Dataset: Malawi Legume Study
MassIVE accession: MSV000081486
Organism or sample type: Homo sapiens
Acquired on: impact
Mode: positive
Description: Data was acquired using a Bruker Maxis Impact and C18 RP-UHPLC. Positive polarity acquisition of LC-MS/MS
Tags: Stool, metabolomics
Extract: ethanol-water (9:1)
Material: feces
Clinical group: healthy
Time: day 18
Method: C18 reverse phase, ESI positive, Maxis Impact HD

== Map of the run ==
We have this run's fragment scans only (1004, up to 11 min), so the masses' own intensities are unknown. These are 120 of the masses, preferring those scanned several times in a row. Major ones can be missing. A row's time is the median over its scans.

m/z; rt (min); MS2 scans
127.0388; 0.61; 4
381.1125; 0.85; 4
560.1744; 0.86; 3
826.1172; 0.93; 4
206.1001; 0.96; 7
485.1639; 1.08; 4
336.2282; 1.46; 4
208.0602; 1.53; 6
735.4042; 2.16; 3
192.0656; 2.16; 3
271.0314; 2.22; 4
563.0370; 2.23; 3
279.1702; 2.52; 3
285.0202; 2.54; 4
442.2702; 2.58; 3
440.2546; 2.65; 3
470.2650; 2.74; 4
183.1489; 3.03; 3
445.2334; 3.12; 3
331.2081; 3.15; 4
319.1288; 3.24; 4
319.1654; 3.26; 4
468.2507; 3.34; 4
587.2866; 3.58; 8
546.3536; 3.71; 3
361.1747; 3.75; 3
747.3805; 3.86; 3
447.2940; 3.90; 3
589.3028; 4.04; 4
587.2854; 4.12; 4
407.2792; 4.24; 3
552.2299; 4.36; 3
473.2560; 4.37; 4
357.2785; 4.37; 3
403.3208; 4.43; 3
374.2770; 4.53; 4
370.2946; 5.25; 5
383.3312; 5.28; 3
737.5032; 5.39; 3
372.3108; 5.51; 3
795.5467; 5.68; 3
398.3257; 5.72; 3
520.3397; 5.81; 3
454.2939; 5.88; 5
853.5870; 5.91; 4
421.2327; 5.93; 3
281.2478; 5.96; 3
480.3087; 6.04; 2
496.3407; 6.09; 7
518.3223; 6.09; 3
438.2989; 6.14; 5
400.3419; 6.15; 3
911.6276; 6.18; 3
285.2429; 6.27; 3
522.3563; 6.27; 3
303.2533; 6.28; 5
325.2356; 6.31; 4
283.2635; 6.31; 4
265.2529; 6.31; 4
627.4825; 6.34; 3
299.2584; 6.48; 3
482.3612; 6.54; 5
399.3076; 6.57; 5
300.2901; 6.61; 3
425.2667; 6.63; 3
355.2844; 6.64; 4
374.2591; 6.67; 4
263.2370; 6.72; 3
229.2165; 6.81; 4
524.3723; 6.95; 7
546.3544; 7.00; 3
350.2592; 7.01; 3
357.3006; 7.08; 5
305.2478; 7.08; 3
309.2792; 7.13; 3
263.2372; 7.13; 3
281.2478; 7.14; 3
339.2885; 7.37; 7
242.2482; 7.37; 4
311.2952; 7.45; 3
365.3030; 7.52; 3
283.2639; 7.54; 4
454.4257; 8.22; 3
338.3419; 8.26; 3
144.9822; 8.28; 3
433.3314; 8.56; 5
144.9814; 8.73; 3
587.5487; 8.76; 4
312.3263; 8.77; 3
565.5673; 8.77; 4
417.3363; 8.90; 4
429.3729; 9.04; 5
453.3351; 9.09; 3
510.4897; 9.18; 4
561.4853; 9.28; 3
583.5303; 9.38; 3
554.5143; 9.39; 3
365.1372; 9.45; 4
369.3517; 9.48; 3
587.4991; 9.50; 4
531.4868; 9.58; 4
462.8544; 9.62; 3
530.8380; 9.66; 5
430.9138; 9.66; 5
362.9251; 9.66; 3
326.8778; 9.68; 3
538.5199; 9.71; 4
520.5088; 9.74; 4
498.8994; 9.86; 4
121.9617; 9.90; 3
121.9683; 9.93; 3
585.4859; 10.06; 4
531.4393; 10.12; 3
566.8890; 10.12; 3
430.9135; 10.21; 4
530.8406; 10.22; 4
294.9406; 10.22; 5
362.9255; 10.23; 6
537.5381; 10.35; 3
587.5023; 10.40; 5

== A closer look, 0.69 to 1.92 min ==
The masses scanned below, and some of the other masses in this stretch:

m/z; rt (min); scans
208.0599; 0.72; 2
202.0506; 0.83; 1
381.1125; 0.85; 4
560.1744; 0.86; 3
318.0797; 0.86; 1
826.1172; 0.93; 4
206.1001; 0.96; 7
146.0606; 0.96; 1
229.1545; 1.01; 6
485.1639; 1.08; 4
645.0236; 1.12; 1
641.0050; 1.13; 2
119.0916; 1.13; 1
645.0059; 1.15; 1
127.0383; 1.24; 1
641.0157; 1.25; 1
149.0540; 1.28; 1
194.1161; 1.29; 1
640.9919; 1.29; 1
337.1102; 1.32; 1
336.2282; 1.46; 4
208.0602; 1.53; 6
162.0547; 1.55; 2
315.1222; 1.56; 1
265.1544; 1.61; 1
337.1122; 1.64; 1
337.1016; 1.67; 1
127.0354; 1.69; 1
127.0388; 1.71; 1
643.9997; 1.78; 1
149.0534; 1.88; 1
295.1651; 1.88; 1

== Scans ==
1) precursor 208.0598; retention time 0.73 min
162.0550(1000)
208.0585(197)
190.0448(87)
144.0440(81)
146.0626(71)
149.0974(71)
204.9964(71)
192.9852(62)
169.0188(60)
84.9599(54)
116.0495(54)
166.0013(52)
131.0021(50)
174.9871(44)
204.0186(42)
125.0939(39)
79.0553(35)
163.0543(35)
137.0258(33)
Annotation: Likely formula C10H9NO4 ([M+H]+, ion C10H10NO4+). This scan alone may not settle the call.
Possible structures for C10H9NO4 [M+H]+ (probability):
- 0.07 2-(6-hydroxy-2-oxo-1,3-dihydroindol-3-yl)acetic acid, O=C(O)CC1C(=O)Nc2cc(O)ccc21
- 0.06 2-(7-hydroxy-2-oxo-1,3-dihydroindol-3-yl)acetic acid, O=C(O)CC1C(=O)Nc2c(O)cccc21
- 0.04 2-(5-hydroxy-2-oxo-1,3-dihydroindol-3-yl)acetic acid, O=C(O)CC1C(=O)Nc2ccc(O)cc21 (in silico)
- 0.83 none of these
Peak assignments:
- 116.0495: C8H6N+ loss of C2H4O4
- 144.0440: C9H6NO+ loss of CH2O2 + H2O
- 162.0550: C9H8NO2+ loss of CH2O2
- 208.0585: precursor

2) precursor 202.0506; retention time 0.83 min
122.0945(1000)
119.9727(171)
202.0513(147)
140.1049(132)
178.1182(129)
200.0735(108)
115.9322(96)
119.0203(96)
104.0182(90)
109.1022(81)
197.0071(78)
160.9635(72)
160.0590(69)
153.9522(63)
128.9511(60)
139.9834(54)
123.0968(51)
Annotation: [M+Na]+ of C6H13NO3S; best candidate, uncertain: Cyclamate, O=S(=O)(O)NC1CCCCC1. Class: Organic sulfuric acids and derivatives. This scan alone may not settle the call.
Possible structures for C6H13NO3S [M+Na]+ (probability):
- 0.69 Cyclamate, O=S(=O)(O)NC1CCCCC1
- 0.31 none of these
Peak assignments:
- 122.0945: C6H13NNa+ loss of SO3
- 202.0513: precursor

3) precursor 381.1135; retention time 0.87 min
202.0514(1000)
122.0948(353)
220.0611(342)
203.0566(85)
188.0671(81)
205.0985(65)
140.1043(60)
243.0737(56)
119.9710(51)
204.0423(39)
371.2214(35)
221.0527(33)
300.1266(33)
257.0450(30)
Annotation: Elutes with scan 2, and together they fit one molecule, C6H13NO3S, as [M+Na]+ there and [2M+Na]+ here. That would make the ion C12H26N2NaO6S2+.
Peak assignments:
- 122.0948: C6H13NNa+
- 140.1043: C6H15NNaO+
- 202.0514: C6H13NNaO3S+
- 220.0611: C6H15NNaO4S+

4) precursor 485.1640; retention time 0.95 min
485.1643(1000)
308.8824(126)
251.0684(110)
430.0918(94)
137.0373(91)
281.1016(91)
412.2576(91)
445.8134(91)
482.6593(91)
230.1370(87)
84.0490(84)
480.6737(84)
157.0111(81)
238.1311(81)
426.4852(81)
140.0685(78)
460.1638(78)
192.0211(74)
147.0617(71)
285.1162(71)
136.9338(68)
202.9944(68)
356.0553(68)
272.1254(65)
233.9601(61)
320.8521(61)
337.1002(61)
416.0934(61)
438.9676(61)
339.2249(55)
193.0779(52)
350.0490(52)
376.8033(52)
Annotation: Best ion formula, uncertain: C20H30NaO12+. This ion alone may not settle the call.

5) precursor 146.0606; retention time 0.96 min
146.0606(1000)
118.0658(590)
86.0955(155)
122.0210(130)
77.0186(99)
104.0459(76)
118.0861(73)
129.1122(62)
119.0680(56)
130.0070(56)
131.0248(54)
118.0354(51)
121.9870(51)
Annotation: Ion formula C9H8NO+; adduct and structure open. This scan alone may not settle the call.

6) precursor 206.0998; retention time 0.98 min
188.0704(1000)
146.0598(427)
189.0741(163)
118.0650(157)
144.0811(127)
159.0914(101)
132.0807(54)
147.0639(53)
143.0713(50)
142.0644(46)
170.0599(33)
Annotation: Small ions: 144.0811 C10H10N+, 132.0807 C9H10N+, 118.0650 C8H8N+.

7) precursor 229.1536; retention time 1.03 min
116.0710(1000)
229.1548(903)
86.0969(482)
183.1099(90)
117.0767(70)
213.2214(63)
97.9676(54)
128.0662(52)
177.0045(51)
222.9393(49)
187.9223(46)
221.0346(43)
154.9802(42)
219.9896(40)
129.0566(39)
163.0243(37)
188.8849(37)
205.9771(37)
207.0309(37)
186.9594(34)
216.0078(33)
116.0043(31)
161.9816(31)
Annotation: Likely formula C11H20N2O3 ([M+H]+, ion C11H21N2O3+). Class: Carboxylic acids and derivatives. This scan alone may not settle the call.
Possible structures for C11H20N2O3 [M+H]+ (probability):
- 0.15 H-Ile-Pro-OH, CCC(C)C(N)C(=O)N1CCCC1C(=O)O
- 0.05 Leucylproline, CC(C)CC(N)C(=O)N1CCCC1C(=O)O
- 0.80 none of these
Peak assignments:
- 86.0969: C5H12N+
- 116.0710: C5H10NO2+
- 229.1548: precursor

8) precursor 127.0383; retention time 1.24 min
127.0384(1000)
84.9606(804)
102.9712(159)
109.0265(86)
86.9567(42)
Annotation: Reads as inorganic or metal-containing ion.

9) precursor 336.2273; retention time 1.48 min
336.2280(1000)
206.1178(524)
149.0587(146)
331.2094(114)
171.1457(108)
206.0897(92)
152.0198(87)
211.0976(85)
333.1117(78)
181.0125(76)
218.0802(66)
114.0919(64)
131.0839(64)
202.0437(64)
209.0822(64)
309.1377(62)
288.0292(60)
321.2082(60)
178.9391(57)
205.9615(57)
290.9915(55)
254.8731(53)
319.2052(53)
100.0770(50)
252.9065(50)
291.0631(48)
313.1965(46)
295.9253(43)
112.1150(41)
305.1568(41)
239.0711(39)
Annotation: Ion formula C18H30N3O3+; adduct and structure open. This scan alone may not settle the call.

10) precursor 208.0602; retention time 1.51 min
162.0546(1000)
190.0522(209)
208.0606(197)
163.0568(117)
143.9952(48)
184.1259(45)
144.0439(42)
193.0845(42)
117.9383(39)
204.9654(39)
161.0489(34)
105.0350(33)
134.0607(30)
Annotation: Likely formula C10H9NO4 ([M+H]+, ion C10H10NO4+). This scan alone may not settle the call.
Peak assignments:
- 144.0439: C9H6NO+ loss of CH2O2 + H2O
- 162.0546: C9H8NO2+ loss of CH2O2
- 208.0606: precursor

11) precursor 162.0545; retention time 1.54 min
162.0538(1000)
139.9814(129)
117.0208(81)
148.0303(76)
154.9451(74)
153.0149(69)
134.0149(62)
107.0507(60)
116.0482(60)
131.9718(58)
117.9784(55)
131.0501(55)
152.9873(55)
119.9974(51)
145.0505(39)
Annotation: Ion formula C9H8NO2+; adduct and structure open. This scan alone may not settle the call.

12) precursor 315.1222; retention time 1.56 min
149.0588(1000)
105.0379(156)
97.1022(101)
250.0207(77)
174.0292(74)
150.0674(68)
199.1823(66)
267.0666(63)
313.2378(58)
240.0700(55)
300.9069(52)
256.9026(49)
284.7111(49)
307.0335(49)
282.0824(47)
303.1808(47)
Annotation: [M+H]+ of C18H18O5; best candidate, uncertain: Diethylene glycol dibenzoate, O=C(OCCOCCOC(=O)c1ccccc1)c1ccccc1.

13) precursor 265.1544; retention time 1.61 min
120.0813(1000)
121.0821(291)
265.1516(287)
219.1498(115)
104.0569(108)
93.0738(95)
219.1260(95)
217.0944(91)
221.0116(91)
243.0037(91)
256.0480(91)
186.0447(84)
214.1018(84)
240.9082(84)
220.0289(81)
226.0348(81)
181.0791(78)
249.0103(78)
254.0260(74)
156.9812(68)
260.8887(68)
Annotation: Likely formula C14H20N2O3 ([M+H]+, ion C14H21N2O3+). Class: Carboxylic acids and derivatives.
Possible structures for C14H20N2O3 [M+H]+ (probability):
- 0.29 Phenylalanylvaline, CC(C)C(NC(=O)C(N)Cc1ccccc1)C(=O)O
- 0.71 none of these
Peak assignments:
- 120.0813: C8H10N+
- 219.1498: C13H19N2O+ loss of CH2O2

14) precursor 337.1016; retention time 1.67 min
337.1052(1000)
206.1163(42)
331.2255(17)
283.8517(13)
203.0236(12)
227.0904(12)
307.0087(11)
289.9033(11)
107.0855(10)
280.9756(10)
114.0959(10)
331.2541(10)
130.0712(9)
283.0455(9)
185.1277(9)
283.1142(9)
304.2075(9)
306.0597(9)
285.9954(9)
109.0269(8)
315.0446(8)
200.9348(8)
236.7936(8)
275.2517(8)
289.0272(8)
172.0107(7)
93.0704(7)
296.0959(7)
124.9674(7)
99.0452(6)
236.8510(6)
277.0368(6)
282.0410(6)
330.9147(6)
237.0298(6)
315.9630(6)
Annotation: Precursor loses CH5N to 306.0597. Small ions: 107.0855 C8H11+, 93.0704 C7H9+.

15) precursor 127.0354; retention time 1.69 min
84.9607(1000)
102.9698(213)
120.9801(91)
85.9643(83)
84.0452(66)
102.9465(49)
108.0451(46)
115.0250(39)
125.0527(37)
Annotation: Reads as inorganic or metal-containing ion.

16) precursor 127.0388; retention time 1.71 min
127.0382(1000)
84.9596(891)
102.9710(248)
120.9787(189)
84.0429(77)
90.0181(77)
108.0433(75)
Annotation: Reads as inorganic or metal-containing ion.

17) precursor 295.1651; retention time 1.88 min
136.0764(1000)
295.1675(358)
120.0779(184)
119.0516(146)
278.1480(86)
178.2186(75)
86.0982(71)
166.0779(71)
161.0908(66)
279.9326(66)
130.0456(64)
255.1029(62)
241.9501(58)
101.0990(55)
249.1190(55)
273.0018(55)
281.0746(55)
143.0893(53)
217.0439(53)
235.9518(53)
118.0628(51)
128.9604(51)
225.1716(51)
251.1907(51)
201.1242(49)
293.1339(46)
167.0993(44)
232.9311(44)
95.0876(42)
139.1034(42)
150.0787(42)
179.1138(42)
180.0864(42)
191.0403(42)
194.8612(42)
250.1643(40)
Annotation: Likely formula C15H22N2O4 ([M+H]+, ion C15H23N2O4+). Class: Carboxylic acids and derivatives.
Peak assignments:
- 136.0764: C8H10NO+
- 201.1242: C9H17N2O3+ loss of C6H6O
- 295.1675: precursor

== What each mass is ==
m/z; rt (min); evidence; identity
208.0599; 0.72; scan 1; probably C10H9NO4 [M+H]+
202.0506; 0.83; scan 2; tentatively Cyclamate, C6H13NO3S [M+Na]+
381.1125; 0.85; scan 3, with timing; probably [2M+Na]+ of the molecule that gives 202.0506 (tentatively Cyclamate)
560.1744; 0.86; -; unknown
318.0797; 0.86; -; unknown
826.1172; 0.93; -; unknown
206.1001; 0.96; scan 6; unknown
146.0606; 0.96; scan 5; probably C9H8NO+
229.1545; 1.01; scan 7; probably C11H20N2O3 [M+H]+
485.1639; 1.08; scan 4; tentatively C20H30NaO12+
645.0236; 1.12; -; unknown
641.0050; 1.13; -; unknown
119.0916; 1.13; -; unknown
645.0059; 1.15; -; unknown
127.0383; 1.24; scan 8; probably an inorganic or metal-containing ion
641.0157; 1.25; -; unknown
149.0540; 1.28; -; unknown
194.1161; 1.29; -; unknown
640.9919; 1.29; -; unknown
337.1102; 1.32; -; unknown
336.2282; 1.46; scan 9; probably C18H30N3O3+
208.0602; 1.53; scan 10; probably C10H9NO4 [M+H]+
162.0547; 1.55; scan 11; probably C9H8NO2+
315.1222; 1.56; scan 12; tentatively Diethylene glycol dibenzoate, C18H18O5 [M+H]+, usually a lab contaminant
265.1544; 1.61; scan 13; probably C14H20N2O3 [M+H]+
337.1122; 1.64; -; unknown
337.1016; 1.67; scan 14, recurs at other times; unknown (perhaps background, or a peak's tail)
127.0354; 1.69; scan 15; probably an inorganic or metal-containing ion
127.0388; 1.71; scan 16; probably an inorganic or metal-containing ion
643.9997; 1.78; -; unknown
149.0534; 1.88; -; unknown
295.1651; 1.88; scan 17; probably C15H22N2O4 [M+H]+

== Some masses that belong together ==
- At 0.83 min, 2 masses probably come from one molecule, tentatively Cyclamate (C6H13NO3S): 202.0506 [M+Na]+ and 381.1125 [2M+Na]+.